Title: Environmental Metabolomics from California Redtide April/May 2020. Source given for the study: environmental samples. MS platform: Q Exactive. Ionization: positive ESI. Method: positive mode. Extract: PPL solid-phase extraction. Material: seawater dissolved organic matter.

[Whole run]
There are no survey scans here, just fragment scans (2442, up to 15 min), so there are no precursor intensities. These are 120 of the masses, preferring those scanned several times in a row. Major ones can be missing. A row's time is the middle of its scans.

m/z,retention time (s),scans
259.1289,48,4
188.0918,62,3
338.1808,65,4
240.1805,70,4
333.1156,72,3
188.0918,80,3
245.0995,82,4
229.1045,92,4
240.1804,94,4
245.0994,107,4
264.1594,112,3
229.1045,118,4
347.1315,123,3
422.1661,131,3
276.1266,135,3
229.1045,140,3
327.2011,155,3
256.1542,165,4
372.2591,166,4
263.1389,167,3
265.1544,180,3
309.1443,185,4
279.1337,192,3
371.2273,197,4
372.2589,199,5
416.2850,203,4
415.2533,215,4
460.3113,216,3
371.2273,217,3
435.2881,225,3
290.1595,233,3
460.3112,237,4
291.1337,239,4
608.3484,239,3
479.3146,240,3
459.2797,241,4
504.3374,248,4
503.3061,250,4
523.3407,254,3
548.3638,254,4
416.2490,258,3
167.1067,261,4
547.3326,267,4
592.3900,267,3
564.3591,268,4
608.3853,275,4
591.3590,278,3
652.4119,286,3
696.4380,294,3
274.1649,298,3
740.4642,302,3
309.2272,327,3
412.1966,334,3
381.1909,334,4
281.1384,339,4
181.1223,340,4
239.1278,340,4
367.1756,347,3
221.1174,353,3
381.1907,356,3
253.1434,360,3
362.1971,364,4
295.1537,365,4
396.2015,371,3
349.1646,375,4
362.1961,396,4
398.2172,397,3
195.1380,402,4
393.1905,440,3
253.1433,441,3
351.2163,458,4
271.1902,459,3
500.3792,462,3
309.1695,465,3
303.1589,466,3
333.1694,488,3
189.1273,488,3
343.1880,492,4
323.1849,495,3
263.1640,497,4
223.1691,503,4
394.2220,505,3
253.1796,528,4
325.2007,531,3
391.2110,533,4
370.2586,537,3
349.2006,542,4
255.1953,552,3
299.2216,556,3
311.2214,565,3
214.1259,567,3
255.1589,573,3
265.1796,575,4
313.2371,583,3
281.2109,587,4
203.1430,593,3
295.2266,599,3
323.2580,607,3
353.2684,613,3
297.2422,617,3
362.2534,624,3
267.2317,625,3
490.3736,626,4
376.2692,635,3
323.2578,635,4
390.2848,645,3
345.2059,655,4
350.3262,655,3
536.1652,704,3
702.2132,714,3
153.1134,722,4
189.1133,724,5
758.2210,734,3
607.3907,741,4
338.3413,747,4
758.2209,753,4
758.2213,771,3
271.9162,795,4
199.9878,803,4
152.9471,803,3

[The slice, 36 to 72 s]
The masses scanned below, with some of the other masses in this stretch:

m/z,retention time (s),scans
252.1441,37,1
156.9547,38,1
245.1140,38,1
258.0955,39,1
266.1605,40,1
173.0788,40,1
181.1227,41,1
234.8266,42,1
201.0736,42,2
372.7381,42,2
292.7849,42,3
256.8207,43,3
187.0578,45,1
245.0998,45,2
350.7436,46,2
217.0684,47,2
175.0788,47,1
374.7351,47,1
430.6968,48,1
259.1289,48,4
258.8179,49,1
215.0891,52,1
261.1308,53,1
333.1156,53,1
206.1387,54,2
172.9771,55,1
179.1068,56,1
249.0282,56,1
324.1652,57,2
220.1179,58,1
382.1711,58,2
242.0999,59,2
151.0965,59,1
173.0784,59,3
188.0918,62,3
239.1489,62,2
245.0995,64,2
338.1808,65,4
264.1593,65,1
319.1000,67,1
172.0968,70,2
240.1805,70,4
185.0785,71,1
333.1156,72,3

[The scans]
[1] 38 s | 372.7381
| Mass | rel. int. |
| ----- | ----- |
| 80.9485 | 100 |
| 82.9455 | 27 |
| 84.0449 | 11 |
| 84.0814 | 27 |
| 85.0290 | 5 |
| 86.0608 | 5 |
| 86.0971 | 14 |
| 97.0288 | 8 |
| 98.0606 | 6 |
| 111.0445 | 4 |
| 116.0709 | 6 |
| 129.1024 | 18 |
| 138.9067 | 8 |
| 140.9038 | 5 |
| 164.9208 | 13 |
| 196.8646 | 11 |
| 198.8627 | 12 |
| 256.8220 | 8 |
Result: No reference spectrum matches. No confident formula. Small ions: 129.1024 C6H13N2O+, 116.0709 C5H10NO2+, 98.0606 C5H8NO+, 97.0288 C5H5O2+, 86.0971 C5H12N+, 84.0814 C5H10N+, 84.0449 C4H6NO+. Possible markers: 84.0814 (lysine or pipecolate immonium).

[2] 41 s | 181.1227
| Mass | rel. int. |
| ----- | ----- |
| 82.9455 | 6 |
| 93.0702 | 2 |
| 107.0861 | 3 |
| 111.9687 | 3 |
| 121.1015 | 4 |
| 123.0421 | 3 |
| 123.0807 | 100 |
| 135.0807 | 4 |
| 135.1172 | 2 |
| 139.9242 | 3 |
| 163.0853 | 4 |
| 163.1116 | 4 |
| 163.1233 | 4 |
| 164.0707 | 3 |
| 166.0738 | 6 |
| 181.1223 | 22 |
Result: Ion C11H17O2+, likely [M+H]+ of C11H16O2; structure open.
Candidates for C11H16O2 [M+H]+, with the chance of each: 7% 3,4,4-trimethyl-5-(2-oxopropyl)cyclopent-2-en-1-one, CC(=O)CC1C(=O)C=C(C)C1(C)C | 6% 3-methyl-2-(3-oxobutyl)cyclohex-2-en-1-one, CC(=O)CCC1=C(C)CCCC1=O | 87% something else

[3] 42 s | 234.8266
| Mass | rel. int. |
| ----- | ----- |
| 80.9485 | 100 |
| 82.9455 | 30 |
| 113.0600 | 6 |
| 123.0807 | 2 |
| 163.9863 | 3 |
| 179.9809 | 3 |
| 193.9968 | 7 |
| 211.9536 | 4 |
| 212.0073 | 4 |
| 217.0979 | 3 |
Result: Likely inorganic or metal-containing ion.

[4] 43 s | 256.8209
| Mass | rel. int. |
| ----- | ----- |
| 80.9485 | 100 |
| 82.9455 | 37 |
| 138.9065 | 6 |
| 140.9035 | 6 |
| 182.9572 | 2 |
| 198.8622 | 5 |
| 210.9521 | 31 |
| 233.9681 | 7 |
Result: Likely inorganic or metal-containing ion.

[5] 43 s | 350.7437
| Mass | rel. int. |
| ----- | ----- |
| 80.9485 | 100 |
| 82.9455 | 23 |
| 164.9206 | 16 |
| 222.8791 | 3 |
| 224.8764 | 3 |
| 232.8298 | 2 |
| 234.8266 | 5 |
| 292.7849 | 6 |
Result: Likely inorganic or metal-containing ion.

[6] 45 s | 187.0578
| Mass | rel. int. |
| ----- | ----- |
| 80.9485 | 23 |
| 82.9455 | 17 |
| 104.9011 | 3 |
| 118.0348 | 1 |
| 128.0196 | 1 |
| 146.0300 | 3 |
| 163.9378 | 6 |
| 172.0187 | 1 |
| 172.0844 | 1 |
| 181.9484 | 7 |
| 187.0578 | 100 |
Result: Best ion formula, uncertain: C6H12NaO5+. Another ion of the same compound would help confirm this.

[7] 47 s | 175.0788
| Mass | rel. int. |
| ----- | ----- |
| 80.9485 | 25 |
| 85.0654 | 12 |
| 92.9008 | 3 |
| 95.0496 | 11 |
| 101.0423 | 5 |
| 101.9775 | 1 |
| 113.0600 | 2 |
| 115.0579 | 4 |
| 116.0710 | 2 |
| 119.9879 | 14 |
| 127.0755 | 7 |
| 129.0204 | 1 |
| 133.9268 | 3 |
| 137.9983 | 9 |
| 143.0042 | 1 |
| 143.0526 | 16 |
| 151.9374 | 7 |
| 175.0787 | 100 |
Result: Best ion formula, uncertain: C8H15O2S+. Another ion of the same compound would help confirm this.

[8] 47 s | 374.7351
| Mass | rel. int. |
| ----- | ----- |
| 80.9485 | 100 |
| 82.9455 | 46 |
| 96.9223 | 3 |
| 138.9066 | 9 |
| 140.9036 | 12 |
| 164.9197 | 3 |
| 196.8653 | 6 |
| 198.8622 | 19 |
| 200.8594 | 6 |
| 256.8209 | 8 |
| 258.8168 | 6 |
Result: Likely inorganic or metal-containing ion.

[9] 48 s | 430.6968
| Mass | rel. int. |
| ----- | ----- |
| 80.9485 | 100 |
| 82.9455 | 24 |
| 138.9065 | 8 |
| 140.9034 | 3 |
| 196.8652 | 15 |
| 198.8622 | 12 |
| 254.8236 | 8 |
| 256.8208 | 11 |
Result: Likely inorganic or metal-containing ion.

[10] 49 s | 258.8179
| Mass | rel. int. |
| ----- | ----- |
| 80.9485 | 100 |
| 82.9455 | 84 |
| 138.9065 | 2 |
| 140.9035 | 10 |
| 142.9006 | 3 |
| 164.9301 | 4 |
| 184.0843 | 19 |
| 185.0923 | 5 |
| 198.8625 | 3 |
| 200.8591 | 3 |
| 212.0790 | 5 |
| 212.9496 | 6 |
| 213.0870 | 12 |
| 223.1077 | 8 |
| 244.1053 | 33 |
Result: Likely inorganic or metal-containing ion. A better scan would help confirm this.

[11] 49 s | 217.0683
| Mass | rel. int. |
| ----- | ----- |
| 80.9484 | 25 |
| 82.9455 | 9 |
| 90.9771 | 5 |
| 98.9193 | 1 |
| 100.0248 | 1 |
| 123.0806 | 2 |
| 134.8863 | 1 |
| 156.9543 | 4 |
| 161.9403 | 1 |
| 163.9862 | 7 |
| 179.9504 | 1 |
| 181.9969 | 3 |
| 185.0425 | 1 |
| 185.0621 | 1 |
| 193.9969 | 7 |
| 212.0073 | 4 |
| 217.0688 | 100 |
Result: Likely inorganic or metal-containing ion.

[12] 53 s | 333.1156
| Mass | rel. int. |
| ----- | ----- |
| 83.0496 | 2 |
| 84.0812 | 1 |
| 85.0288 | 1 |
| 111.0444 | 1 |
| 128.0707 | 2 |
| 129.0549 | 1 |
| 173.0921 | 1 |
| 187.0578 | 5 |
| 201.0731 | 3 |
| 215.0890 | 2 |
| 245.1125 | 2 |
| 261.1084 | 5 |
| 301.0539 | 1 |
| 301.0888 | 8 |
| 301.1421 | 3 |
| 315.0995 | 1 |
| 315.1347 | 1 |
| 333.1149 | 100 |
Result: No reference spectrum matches. No confident formula. Mass differences fit C5H8O4 to 201.0731, C6H10O4 to 187.0578. Small ions: 173.0921 C7H13N2O3+, 129.0549 C6H9O3+, 128.0707 C6H10NO2+, 111.0444 C6H7O2+, 85.0288 C4H5O2+, 84.0812 C5H10N+, 83.0496 C5H7O+.

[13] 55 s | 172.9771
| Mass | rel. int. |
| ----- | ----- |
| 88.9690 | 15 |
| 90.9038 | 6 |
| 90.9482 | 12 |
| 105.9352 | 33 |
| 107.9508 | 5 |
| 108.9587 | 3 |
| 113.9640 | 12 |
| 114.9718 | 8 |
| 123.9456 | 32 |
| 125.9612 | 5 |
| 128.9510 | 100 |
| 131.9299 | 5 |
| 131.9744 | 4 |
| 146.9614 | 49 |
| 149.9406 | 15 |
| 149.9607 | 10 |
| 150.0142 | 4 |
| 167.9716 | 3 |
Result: Likely inorganic or metal-containing ion.

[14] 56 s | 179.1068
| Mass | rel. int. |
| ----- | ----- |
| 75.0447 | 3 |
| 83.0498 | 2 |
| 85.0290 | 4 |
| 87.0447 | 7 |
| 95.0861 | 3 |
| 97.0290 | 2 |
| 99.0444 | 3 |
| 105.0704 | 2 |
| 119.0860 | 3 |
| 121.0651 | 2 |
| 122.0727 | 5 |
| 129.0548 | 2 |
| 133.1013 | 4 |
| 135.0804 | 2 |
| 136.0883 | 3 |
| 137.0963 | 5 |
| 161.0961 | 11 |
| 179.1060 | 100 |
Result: Ion C11H15O2+, likely [M+H]+ of C11H14O2; structure open.
Peak formulas, by exact mass: 179.1060 precursor | 161.0961 C11H13O+ (loss of H2O) | 137.0963 C9H13O+ (loss of C2H2O) | 136.0883 C9H12O+• | 122.0727 C8H10O+• | 121.0651 C8H9O+ (loss of C3H6O) | 119.0860 C9H11+ (loss of C2H4O2) | 105.0704 C8H9+ (loss of C3H6O2) | 99.0444 C5H7O2+ (loss of C6H8) | 97.0290 C5H5O2+ (loss of C6H10) | 95.0861 C7H11+ (loss of C4H4O2) | 87.0447 C4H7O2+ (loss of C7H8) | 85.0290 C4H5O2+ (loss of C7H10) | 83.0498 C5H7O+ (loss of C6H8O) | 75.0447 C3H7O2+

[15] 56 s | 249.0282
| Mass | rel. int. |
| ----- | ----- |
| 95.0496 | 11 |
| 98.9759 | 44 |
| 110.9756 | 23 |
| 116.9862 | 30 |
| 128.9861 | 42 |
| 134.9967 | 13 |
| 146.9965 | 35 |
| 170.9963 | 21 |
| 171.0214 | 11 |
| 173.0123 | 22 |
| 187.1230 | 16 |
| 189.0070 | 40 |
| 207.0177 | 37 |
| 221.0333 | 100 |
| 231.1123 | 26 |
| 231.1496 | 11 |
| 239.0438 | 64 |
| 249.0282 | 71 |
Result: Probably not a sample metabolite as such: calcium adduct ion, CaC7H13O7+.

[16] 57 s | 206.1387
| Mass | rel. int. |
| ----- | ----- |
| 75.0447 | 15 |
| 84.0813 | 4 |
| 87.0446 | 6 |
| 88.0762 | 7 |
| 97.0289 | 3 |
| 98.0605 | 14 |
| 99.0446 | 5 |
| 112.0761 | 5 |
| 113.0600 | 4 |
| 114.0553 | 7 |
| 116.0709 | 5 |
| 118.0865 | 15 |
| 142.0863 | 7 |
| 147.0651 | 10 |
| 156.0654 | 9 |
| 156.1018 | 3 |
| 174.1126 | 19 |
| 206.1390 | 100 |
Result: Ion formula C9H20NO4+; adduct and structure open.
Peak formulas, by exact mass: 206.1390 precursor | 174.1126 C8H16NO3+ (loss of CH4O) | 156.1018 C8H14NO2+ | 147.0651 C6H11O4+ (loss of C3H9N) | 142.0863 C7H12NO2+ | 118.0865 C5H12NO2+ (loss of C4H8O2) | 116.0709 C5H10NO2+ (loss of C4H10O2) | 113.0600 C6H9O2+ | 112.0761 C6H10NO+ | 99.0446 C5H7O2+ | 98.0605 C5H8NO+ | 97.0289 C5H5O2+ | 88.0762 C4H10NO+ | 87.0446 C4H7O2+ | 84.0813 C5H10N+ | 75.0447 C3H7O2+

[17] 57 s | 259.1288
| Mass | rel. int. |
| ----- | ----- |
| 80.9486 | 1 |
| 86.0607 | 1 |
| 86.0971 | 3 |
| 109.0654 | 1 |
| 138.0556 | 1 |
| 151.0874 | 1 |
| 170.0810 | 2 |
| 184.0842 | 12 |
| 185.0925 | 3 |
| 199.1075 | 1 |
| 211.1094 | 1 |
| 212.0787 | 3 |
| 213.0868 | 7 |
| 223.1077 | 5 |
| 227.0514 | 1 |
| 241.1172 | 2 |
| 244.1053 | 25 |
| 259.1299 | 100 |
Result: Ion C11H19N2O5+, likely [M+H]+ of C11H18N2O5; structure open.

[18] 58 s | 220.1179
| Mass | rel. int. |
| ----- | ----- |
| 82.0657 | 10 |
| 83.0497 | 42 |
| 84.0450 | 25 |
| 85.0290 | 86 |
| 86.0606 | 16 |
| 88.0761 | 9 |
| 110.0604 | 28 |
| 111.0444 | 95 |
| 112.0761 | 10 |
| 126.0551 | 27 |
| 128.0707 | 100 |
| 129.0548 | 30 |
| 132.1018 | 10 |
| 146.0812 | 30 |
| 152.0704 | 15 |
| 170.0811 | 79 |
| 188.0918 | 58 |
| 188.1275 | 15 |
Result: Ion C9H18NO5+, likely [M+H]+ of C9H17NO5; structure open.
Peak formulas, by exact mass: 188.0918 C8H14NO4+ (loss of CH4O) | 170.0811 C8H12NO3+ | 152.0704 C8H10NO2+ | 146.0812 C6H12NO3+ (loss of C3H6O2) | 132.1018 C6H14NO2+ (loss of C3H4O3) | 129.0548 C6H9O3+ (loss of C3H9NO2) | 128.0707 C6H10NO2+ (loss of C3H8O3) | 126.0551 C6H8NO2+ | 112.0761 C6H10NO+ | 111.0444 C6H7O2+ | 110.0604 C6H8NO+ | 88.0761 C4H10NO+ | 86.0606 C4H8NO+ | 85.0290 C4H5O2+ | 84.0450 C4H6NO+ | 83.0497 C5H7O+ | 82.0657 C5H8N+

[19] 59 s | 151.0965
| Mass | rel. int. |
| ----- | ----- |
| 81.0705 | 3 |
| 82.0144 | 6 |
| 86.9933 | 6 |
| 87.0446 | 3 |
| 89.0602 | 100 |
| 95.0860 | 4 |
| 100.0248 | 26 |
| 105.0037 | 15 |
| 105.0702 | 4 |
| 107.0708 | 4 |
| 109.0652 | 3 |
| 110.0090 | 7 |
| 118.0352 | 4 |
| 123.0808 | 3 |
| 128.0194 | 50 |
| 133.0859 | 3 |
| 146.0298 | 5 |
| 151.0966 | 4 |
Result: Likely Triethylene glycol, OCCOCCOCCO (C6H14O4, [M+H]+). Likely class: Organooxygen compounds.
Peak formulas, by exact mass: 151.0966 precursor | 89.0602 C4H9O2+ (piece *CCOCCO)
Candidates for C6H14O4 [M+H]+, with the chance of each: 80% Triethylene glycol, OCCOCCOCCO | 20% something else

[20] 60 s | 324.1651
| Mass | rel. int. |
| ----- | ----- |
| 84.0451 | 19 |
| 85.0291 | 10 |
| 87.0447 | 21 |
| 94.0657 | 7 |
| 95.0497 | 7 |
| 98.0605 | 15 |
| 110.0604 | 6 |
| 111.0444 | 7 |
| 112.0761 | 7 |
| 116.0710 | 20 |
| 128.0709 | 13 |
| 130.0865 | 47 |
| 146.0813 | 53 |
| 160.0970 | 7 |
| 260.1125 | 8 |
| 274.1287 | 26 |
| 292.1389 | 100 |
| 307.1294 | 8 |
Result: Ion C13H26NO8+, likely [M+H]+ of C13H25NO8; structure open. Likely class: Organooxygen compounds.
Peak formulas, by exact mass: 274.1287 C12H20NO6+ | 160.0970 C7H14NO3+ | 146.0813 C6H12NO3+ | 130.0865 C6H12NO2+ | 128.0709 C6H10NO2+ | 116.0710 C5H10NO2+ | 112.0761 C6H10NO+ | 111.0444 C6H7O2+ | 110.0604 C6H8NO+ | 98.0605 C5H8NO+ | 95.0497 C6H7O+ | 94.0657 C6H8N+ | 87.0447 C4H7O2+ | 85.0291 C4H5O2+ | 84.0451 C4H6NO+

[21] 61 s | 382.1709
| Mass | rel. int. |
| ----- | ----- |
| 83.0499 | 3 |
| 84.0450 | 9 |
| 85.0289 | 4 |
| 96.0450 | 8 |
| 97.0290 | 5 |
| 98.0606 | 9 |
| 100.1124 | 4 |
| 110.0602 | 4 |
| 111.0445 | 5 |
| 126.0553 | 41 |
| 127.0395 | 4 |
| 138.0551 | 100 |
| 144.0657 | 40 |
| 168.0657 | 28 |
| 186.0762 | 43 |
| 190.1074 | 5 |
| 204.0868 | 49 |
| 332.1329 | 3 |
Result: Ion C15H28NO10+, likely [M+H]+ of C15H27NO10; structure open. Likely class: Organooxygen compounds.
Peak formulas, by exact mass: 204.0868 C8H14NO5+ | 190.1074 C8H16NO4+ | 186.0762 C8H12NO4+ | 168.0657 C8H10NO3+ | 144.0657 C6H10NO3+ | 138.0551 C7H8NO2+ | 127.0395 C6H7O3+ | 126.0553 C6H8NO2+ | 111.0445 C6H7O2+ | 98.0606 C5H8NO+ | 97.0290 C5H5O2+ | 96.0450 C5H6NO+ | 85.0289 C4H5O2+ | 84.0450 C4H6NO+

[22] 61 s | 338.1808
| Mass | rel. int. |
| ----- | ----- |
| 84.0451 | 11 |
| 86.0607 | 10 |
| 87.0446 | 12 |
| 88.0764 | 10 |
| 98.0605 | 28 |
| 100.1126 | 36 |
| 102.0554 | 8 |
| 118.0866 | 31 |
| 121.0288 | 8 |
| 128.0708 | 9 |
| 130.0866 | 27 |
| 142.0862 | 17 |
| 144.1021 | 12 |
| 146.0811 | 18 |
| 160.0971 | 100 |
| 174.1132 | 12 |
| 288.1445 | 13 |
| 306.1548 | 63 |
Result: Ion C14H28NO8+, likely [M+H]+ of C14H27NO8; structure open. Likely class: Organooxygen compounds.
Peak formulas, by exact mass: 288.1445 C13H22NO6+ | 174.1132 C8H16NO3+ | 160.0971 C7H14NO3+ | 146.0811 C6H12NO3+ | 144.1021 C7H14NO2+ | 142.0862 C7H12NO2+ | 130.0866 C6H12NO2+ | 128.0708 C6H10NO2+ | 121.0288 C7H5O2+ | 118.0866 C5H12NO2+ | 102.0554 C4H8NO2+ | 100.1126 C6H14N+ | 98.0605 C5H8NO+ | 88.0764 C4H10NO+ | 87.0446 C4H7O2+ | 86.0607 C4H8NO+ | 84.0451 C4H6NO+

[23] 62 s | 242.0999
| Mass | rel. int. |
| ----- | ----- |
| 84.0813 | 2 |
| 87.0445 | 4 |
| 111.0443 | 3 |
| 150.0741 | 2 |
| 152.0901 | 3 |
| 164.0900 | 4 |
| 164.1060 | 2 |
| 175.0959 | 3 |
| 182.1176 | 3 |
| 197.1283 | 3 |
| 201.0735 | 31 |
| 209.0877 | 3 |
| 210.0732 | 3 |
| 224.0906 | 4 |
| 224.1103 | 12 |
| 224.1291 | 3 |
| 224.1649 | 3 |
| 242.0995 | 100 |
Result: Elutes with scan 18, and the two masses fit one molecule, C9H17NO5, as [M+H]+ there and [M+Na]+ here. That would make the ion C9H17NNaO5+.
Peak formulas, by exact mass: 242.0995 precursor | 224.0906 C9H15NNaO4+ (loss of H2O) | 201.0735 C7H14NaO5+ (loss of C2H3N) | 164.1060 C8H15NNaO+ (loss of CH2O4) | 111.0443 C6H7O2+ | 87.0445 C4H7O2+ | 84.0813 C5H10N+

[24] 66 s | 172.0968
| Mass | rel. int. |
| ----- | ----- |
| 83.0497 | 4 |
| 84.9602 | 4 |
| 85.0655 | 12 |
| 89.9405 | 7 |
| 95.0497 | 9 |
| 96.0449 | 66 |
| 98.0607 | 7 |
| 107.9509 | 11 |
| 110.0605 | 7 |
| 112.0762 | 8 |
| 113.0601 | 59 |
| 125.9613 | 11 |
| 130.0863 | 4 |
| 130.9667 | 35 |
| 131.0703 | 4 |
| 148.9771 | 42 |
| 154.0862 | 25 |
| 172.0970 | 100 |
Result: Ion formula C8H14NO3+; adduct and structure open.
Peak formulas, by exact mass: 172.0970 precursor | 154.0862 C8H12NO2+ (loss of H2O) | 131.0703 C6H11O3+ (loss of C2H3N) | 130.0863 C6H12NO2+ (loss of C2H2O) | 113.0601 C6H9O2+ (loss of C2H5NO) | 112.0762 C6H10NO+ (loss of C2H4O2) | 110.0605 C6H8NO+ (loss of C2H6O2) | 98.0607 C5H8NO+ (loss of C3H6O2) | 96.0449 C5H6NO+ (loss of C3H8O2) | 95.0497 C6H7O+ (loss of C2H7NO2) | 85.0655 C5H9O+ (loss of C3H5NO2) | 83.0497 C5H7O+ (loss of C3H7NO2)

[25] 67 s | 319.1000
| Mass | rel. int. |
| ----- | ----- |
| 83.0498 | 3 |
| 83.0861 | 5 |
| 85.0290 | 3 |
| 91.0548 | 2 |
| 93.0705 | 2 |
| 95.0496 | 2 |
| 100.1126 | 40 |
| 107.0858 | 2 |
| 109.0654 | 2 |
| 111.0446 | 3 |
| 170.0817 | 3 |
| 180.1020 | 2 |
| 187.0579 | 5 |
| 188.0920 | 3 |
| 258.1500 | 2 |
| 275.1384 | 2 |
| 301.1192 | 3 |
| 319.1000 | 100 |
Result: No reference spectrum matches. No confident formula. Mass differences fit C5H8O4 to 187.0579. Small ions: 170.0817 C8H12NO3+, 111.0446 C6H7O2+, 100.1126 C6H14N+, 85.0290 C4H5O2+, 83.0861 C6H11+, 83.0498 C5H7O+.

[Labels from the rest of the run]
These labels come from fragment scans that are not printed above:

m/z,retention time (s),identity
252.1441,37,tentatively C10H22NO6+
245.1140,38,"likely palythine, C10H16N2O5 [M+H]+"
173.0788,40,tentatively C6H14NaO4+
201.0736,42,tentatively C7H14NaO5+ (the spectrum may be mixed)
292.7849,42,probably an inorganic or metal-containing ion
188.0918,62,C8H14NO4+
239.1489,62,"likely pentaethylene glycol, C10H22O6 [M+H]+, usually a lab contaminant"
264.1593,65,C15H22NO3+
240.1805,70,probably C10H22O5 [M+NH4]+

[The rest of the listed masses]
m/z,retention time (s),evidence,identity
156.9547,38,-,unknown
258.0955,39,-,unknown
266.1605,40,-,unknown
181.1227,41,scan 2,probably C11H16O2 [M+H]+
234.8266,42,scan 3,probably an inorganic or metal-containing ion
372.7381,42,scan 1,unknown
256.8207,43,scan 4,probably an inorganic or metal-containing ion
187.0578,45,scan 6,tentatively C6H12NaO5+
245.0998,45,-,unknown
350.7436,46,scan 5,probably an inorganic or metal-containing ion
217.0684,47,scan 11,probably an inorganic or metal-containing ion
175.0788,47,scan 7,tentatively C8H15O2S+
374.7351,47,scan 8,probably an inorganic or metal-containing ion
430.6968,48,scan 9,probably an inorganic or metal-containing ion
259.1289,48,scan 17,probably C11H18N2O5 [M+H]+
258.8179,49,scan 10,probably an inorganic or metal-containing ion
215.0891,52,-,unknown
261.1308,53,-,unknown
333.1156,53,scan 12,unknown
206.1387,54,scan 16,C9H20NO4+
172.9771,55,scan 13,probably an inorganic or metal-containing ion
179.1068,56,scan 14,probably C11H14O2 [M+H]+
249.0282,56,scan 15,probably a calcium adduct ion
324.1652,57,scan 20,probably C13H25NO8 [M+H]+
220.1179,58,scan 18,probably C9H17NO5 [M+H]+
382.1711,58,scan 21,probably C15H27NO10 [M+H]+
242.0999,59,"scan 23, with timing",probably [M+Na]+ of the molecule that gives 220.1179 (C9H17NO5)
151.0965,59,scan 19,"likely Triethylene glycol, C6H14O4 [M+H]+, usually a lab contaminant"
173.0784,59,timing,"probably [M+Na]+ of the molecule that gives 151.0965 (likely Triethylene glycol), usually a lab contaminant"
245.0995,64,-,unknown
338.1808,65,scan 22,probably C14H27NO8 [M+H]+
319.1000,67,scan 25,unknown
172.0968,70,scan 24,C8H14NO3+
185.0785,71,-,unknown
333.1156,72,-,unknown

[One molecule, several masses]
- At 58 s, 2 masses probably come from one molecule, C9H17NO5: 220.1179 [M+H]+ and 242.0999 [M+Na]+.
- At 59 s, 2 masses probably come from one molecule, likely Triethylene glycol (C6H14O4), usually a lab contaminant: 151.0965 [M+H]+ and 173.0784 [M+Na]+.